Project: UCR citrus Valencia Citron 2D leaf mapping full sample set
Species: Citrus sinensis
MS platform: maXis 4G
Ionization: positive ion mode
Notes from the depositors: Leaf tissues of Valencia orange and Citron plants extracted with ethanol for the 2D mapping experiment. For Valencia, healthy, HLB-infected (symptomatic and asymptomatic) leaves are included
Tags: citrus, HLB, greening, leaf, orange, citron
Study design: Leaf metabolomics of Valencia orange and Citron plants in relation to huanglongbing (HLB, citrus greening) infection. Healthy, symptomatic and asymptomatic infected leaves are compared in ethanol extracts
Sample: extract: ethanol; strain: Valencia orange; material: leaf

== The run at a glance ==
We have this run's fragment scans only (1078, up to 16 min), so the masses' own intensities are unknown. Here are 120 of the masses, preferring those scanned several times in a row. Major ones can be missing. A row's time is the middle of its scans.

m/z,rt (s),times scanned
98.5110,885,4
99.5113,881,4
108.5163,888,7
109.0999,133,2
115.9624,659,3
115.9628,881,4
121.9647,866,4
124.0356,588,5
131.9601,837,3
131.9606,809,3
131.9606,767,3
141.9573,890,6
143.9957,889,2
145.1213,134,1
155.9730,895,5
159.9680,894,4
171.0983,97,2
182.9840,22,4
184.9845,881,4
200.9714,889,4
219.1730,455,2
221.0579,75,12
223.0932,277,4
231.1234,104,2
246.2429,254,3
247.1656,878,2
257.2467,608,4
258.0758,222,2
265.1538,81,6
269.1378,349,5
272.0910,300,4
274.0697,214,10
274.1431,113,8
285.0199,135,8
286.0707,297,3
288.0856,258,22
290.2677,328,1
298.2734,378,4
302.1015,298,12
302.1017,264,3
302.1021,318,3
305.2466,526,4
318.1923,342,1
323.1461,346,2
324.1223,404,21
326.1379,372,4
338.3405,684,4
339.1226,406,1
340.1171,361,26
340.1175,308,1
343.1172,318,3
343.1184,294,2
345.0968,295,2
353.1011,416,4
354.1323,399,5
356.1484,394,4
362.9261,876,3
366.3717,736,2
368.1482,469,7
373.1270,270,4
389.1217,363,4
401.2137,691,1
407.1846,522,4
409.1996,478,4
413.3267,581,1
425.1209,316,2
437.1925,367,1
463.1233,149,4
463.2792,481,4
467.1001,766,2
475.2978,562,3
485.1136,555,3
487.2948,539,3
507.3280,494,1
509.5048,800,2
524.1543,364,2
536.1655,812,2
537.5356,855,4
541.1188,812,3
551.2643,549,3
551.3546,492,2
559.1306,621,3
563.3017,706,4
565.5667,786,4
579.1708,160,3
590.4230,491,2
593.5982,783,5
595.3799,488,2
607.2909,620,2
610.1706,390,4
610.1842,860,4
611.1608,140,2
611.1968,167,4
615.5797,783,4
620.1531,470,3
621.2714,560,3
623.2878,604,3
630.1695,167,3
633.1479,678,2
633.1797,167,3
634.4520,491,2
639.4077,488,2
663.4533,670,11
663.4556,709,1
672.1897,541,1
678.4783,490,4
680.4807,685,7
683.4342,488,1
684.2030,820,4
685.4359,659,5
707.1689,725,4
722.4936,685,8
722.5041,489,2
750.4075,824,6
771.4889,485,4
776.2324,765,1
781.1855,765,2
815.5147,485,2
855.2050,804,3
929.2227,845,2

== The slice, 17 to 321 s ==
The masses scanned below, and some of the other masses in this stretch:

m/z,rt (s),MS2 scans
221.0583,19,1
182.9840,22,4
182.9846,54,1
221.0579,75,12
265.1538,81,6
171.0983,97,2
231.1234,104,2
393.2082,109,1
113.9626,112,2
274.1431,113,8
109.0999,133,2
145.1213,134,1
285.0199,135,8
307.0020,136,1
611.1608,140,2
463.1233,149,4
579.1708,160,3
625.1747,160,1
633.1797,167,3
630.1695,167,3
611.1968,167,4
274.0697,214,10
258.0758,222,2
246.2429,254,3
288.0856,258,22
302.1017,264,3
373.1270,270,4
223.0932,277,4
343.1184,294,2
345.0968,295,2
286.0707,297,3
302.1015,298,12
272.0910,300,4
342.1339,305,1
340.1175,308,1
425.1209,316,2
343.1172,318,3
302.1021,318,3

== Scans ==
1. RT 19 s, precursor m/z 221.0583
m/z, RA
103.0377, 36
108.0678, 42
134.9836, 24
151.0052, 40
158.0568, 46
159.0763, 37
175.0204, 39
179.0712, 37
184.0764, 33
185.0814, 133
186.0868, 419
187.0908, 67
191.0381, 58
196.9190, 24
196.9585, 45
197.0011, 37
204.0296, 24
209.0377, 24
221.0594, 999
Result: Ion formula C10H10ClN4+; adduct and structure open. This scan alone may not settle the call.

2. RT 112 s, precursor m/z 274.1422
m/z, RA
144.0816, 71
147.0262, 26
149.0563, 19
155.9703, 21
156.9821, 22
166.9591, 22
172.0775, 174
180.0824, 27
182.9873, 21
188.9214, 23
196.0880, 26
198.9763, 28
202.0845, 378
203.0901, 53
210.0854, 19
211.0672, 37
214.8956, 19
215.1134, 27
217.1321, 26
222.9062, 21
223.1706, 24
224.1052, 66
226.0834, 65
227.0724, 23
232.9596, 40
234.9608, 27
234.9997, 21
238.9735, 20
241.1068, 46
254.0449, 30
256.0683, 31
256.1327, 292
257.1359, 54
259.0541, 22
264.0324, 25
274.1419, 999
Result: Ion formula probably C16H20NO3+. This scan alone may not settle the call. Confidence 0.80.
Peak formulas, by exact mass: 274.1419 C16H20NO3+ precursor | 256.1327 C16H18NO2+ (loss of H2O) | 224.1052 C15H14NO+ | 202.0845 C12H12NO2+ (loss of C4H8O) | 144.0816 C10H10N+
Chance of each structure for C16H21NO4 [M+H-H2O]+: Edulinine, COc1c(CC(O)C(C)(C)O)c(=O)n(C)c2ccccc12: 16% | other: 84%

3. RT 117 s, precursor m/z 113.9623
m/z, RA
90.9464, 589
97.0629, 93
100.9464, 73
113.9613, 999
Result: Likely iron adduct ion: FeC2H4NO+. This scan alone may not settle the call. Confidence 0.90.

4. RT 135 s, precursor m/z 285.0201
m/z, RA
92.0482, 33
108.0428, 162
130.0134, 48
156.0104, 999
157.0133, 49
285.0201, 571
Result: Sulfachloropyridazine, Nc1ccc(S(=O)(=O)Nc2ccc(Cl)nn2)cc1; C10H9ClN4O2S, [M+H]+. No standard was run. Confidence 0.91.
Peak formulas, by exact mass: 285.0201 C10H10ClN4O2S+ precursor | 156.0104 C6H6NO2S+ (*S(=O)(=O)c1ccc(N)cc1)
Chance of each structure for C10H9ClN4O2S [M+H]+: Sulfachloropyridazine, Nc1ccc(S(=O)(=O)Nc2ccc(Cl)nn2)cc1: 91% | Sulfaclozine, Nc1ccc(S(=O)(=O)Nc2cncc(Cl)n2)cc1: 4% | other: 5%

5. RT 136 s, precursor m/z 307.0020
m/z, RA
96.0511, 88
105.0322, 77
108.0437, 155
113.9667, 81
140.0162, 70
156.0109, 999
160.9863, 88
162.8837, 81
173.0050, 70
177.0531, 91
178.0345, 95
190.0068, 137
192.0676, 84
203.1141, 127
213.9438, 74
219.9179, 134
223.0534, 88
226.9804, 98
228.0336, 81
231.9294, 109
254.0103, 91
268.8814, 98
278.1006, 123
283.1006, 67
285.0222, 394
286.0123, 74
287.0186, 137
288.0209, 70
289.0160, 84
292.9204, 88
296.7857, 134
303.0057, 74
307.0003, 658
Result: Elutes with scan 4, and together they fit one molecule, C10H9ClN4O2S, as [M+H]+ there and [M+Na]+ here. [M+Na]+ of C10H9ClN4O2S; best candidate, uncertain: Sulfachloropyridazine, Nc1ccc(S(=O)(=O)Nc2ccc(Cl)nn2)cc1. This ion alone may not settle the call. Confidence 0.52.
Peak formulas, by exact mass: 307.0003 C10H9ClN4NaO2S+ precursor | 213.9438 C4H2ClN3NaO2S+ (loss of C6H7N) | 156.0109 C6H6NO2S+ | 140.0162 C6H6NOS+ | 108.0437 C6H6NO+ | 105.0322 C7H5O+

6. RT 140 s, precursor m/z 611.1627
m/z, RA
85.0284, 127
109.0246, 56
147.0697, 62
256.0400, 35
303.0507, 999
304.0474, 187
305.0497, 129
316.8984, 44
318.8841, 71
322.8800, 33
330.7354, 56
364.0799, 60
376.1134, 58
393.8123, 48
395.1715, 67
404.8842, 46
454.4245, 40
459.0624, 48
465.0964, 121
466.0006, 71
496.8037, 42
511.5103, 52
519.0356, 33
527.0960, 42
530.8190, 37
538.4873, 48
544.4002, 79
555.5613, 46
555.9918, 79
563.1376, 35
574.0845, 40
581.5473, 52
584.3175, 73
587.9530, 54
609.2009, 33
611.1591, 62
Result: Ion formula C27H31O16+; adduct and structure open. Confidence 0.99.
Peak formulas, by exact mass: 611.1591 C27H31O16+ precursor | 395.1715 C20H27O8+ | 305.0497 C11H13O10+ | 303.0507 C15H11O7+ | 85.0284 C4H5O2+

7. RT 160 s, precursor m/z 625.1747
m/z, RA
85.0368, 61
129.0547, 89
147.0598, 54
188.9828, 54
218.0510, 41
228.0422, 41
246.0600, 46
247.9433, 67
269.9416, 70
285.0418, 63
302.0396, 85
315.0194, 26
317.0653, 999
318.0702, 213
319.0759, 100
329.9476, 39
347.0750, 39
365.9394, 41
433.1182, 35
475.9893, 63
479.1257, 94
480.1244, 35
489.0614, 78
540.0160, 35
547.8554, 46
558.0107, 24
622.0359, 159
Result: Ion formula C28H33O16+; adduct and structure open. Confidence 1.00. Class: Flavonoids.
Peak formulas, by exact mass: 317.0653 C16H13O7+ | 129.0547 C6H9O3+

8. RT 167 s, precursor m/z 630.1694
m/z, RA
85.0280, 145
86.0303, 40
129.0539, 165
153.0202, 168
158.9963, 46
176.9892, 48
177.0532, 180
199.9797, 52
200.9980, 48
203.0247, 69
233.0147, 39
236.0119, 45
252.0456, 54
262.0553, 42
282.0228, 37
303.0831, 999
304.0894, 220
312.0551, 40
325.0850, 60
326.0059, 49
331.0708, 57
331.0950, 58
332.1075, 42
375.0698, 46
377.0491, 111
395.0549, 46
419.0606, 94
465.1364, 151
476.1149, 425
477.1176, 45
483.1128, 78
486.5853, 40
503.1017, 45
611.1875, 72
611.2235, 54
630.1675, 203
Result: Ranked ion formulas (unconfirmed): C26H32NO17+ 0.14. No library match.

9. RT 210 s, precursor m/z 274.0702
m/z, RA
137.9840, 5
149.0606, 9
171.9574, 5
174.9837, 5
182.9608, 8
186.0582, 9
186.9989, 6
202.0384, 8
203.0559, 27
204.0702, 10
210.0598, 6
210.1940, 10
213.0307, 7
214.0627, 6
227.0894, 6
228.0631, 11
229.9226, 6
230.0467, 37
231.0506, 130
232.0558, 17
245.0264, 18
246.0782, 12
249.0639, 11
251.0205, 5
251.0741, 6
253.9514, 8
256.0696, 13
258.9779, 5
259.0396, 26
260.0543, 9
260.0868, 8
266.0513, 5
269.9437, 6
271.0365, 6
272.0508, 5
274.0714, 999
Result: C14H12NO5+; most likely C14H11NO5 as [M+H]+. No structure assigned. This scan alone may not settle the call. Confidence 0.92.
Peak formulas, by exact mass: 274.0714 C14H12NO5+ precursor | 260.0543 C13H10NO5+ (loss of CH2) | 228.0631 C13H10NO3+ (loss of CH2O2) | 149.0606 C9H9O2+

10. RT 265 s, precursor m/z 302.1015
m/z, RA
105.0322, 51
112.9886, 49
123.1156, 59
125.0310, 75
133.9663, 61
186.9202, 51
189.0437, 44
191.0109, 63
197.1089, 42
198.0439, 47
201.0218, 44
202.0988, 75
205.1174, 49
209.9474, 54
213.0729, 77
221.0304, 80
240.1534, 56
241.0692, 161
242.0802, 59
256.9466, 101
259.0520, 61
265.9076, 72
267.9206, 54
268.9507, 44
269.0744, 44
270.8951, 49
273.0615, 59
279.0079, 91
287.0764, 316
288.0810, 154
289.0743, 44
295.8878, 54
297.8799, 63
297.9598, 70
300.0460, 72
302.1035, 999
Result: Ion formula C16H16NO5+; adduct and structure open. This scan alone may not settle the call.

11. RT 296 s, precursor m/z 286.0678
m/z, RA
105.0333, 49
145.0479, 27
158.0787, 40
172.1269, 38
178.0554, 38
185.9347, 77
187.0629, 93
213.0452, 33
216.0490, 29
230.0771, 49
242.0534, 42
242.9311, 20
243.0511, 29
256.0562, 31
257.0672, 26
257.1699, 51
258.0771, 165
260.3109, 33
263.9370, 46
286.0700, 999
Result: Neutral losses: CH2O to 256.0562, C2H8NO4P to 145.0479. Formula: undetermined. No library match.

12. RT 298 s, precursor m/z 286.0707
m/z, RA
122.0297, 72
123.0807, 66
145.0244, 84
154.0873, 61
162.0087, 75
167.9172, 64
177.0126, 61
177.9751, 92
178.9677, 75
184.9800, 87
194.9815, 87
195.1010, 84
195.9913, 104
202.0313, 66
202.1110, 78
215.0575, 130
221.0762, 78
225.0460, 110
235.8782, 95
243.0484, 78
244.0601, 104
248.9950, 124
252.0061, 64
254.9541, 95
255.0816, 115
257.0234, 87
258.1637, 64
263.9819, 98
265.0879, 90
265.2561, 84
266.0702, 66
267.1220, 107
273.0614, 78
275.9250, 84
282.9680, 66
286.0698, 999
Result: Ion formula probably C15H12NO5+. Possibly formed in the source.

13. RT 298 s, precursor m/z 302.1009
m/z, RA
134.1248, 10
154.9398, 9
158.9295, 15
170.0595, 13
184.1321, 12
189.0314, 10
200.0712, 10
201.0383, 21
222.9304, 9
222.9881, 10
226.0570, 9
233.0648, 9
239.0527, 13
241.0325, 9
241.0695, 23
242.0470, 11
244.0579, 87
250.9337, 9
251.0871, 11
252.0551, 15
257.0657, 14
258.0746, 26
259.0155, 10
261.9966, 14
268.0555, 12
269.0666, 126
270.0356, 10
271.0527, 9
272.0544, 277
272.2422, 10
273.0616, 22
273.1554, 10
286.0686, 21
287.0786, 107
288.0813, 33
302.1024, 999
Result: C16H16NO5+; most likely C16H15NO5 as [M+H]+. No structure assigned. Confidence 0.94.
Peak formulas, by exact mass: 302.1024 C16H16NO5+ precursor | 286.0686 C15H12NO5+ (loss of CH4) | 272.0544 C14H10NO5+ (loss of C2H6) | 258.0746 C14H12NO4+ (loss of C2H4O) | 244.0579 C13H10NO4+ (loss of C3H6O) | 170.0595 C11H8NO+
Chance of each structure for C16H15NO5 [M+H]+: Citrusinine I, COc1cc(O)c2c(=O)c3cccc(O)c3n(C)c2c1OC: 35% | Citpressine I, COc1cc(O)c2c(=O)c3ccc(O)c(OC)c3n(C)c2c1: 6% | other: 59%

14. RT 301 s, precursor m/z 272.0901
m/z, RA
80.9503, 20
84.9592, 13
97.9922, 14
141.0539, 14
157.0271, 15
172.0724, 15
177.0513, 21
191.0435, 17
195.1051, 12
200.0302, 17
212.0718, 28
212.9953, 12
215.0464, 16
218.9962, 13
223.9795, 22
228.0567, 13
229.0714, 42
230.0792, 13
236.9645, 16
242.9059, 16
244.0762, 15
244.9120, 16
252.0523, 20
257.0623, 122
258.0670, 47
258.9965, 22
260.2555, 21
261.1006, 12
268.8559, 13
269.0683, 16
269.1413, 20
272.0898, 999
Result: Ion formula probably C15H14NO4+. This scan alone may not settle the call.

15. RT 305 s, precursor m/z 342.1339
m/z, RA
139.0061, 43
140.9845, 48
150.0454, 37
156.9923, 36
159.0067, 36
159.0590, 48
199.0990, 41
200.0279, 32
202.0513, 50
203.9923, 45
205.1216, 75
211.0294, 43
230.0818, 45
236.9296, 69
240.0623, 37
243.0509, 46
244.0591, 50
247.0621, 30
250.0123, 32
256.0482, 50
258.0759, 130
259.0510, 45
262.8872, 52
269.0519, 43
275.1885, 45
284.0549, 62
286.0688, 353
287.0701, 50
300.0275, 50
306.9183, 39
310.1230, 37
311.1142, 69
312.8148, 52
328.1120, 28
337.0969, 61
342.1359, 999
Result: Ion formula probably C19H20NO5+. Confidence 0.78.
Peak formulas, by exact mass: 342.1359 C19H20NO5+ precursor | 286.0688 C15H12NO5+ (loss of C4H8) | 284.0549 C15H10NO5+ (loss of C4H10) | 258.0759 C14H12NO4+ (loss of C5H8O) | 244.0591 C13H10NO4+ (loss of C6H10O) | 230.0818 C13H12NO3+ | 205.1216 C13H17O2+

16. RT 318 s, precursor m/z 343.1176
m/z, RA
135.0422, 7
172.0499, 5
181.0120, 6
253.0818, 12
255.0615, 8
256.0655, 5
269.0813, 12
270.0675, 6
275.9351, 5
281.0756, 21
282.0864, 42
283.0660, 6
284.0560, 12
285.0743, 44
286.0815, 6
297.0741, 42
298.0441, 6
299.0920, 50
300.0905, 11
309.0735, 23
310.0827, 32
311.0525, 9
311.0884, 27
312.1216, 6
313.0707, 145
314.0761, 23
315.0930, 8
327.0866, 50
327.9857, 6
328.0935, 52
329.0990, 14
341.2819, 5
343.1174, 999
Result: C19H18O6, [M+H]+: Scutellarein tetramethyl ether or an isomer (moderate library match). COc1ccc(-c2cc(=O)c3c(OC)c(OC)c(OC)cc3o2)cc1 Could also be 7,3',4',5'-tetramethoxyflavone (COc1ccc2c(=O)cc(-c3cc(OC)c(OC)c(OC)c3)oc2c1).
Peak formulas, by exact mass: 343.1174 C19H19O6+ precursor | 327.0866 C18H15O6+ (loss of CH4) | 313.0707 C17H13O6+ (loss of C2H6) | 311.0884 C18H15O5+ (loss of CH4O) | 309.0735 C18H13O5+ | 299.0920 C17H15O5+ (loss of C2H4O) | 297.0741 C17H13O5+ (loss of C2H6O) | 285.0743 C16H13O5+ (loss of C3H6O) | 269.0813 C16H13O4+ (loss of C3H6O2) | 181.0120 C8H5O5+

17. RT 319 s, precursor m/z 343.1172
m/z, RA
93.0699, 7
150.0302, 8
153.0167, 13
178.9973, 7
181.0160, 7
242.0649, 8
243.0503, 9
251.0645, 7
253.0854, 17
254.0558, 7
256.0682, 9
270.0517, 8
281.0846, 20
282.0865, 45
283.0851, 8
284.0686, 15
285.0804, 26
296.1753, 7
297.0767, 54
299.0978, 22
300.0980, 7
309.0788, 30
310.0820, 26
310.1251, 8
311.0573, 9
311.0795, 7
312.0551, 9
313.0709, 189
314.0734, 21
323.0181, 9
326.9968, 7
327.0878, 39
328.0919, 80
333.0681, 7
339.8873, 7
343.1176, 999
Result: Tentative: Scutellarein tetramethyl ether (C19H18O6, [M+H]+), COc1ccc(-c2cc(=O)c3c(OC)c(OC)c(OC)cc3o2)cc1, or a close isomer. Could also be 7,3',4',5'-tetramethoxyflavone (COc1ccc2c(=O)cc(-c3cc(OC)c(OC)c(OC)c3)oc2c1).
Peak formulas, by exact mass: 343.1176 C19H19O6+ precursor | 327.0878 C18H15O6+ (loss of CH4) | 313.0709 C17H13O6+ (loss of C2H6) | 297.0767 C17H13O5+ (loss of C2H6O) | 253.0854 C16H13O3+ (loss of C3H6O3) | 153.0167 C7H5O4+

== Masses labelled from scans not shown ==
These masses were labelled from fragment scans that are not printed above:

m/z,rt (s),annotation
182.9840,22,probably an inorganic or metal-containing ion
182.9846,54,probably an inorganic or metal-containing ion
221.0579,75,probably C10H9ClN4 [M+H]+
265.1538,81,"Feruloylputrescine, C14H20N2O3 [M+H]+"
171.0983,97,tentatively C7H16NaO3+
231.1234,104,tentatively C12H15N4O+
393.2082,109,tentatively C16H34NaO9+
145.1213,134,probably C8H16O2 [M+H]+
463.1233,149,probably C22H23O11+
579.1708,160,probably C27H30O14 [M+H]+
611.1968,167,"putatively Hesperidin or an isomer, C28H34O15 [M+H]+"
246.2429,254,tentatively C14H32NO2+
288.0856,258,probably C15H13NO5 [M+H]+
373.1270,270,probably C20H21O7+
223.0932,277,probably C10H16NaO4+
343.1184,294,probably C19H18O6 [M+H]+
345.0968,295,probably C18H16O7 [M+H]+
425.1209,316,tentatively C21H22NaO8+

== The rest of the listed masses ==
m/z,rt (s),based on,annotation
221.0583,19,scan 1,probably C10H10ClN4+
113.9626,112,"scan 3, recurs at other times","probably an iron adduct ion (perhaps background, or a peak's tail)"
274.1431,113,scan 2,tentatively C16H20NO3+
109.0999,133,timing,probably [M+H-2H2O]+ of the molecule that gives 145.1213 (C8H16O2)
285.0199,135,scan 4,"Sulfachloropyridazine, C10H9ClN4O2S [M+H]+, often an added standard"
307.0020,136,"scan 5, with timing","probably [M+Na]+ of the molecule that gives 285.0199 (Sulfachloropyridazine), often an added standard"
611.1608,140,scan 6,C27H31O16+
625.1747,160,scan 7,C28H33O16+
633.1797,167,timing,probably [M+Na]+ of the molecule that gives 611.1968 (putatively Hesperidin or an isomer)
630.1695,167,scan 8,unassigned
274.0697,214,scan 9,probably C14H11NO5 [M+H]+
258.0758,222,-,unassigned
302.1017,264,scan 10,probably C16H16NO5+
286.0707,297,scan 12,tentatively C15H12NO5+
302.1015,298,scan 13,probably C16H15NO5 [M+H]+
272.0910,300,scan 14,tentatively C15H14NO4+
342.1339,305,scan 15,tentatively C19H20NO5+
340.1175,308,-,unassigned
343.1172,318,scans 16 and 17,"tentatively Scutellarein tetramethyl ether or an isomer, C19H18O6 [M+H]+"
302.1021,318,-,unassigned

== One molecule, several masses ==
- At 134 s, 2 masses probably come from one molecule, C8H16O2: 145.1213 [M+H]+ and 109.0999 [M+H-2H2O]+.
- At 135 s, 2 masses probably come from one molecule, Sulfachloropyridazine (C10H9ClN4O2S), often an added standard: 285.0199 [M+H]+ and 307.0020 [M+Na]+.
- At 167 s, 2 masses probably come from one molecule, putatively Hesperidin or an isomer (C28H34O15): 611.1968 [M+H]+ and 633.1797 [M+Na]+.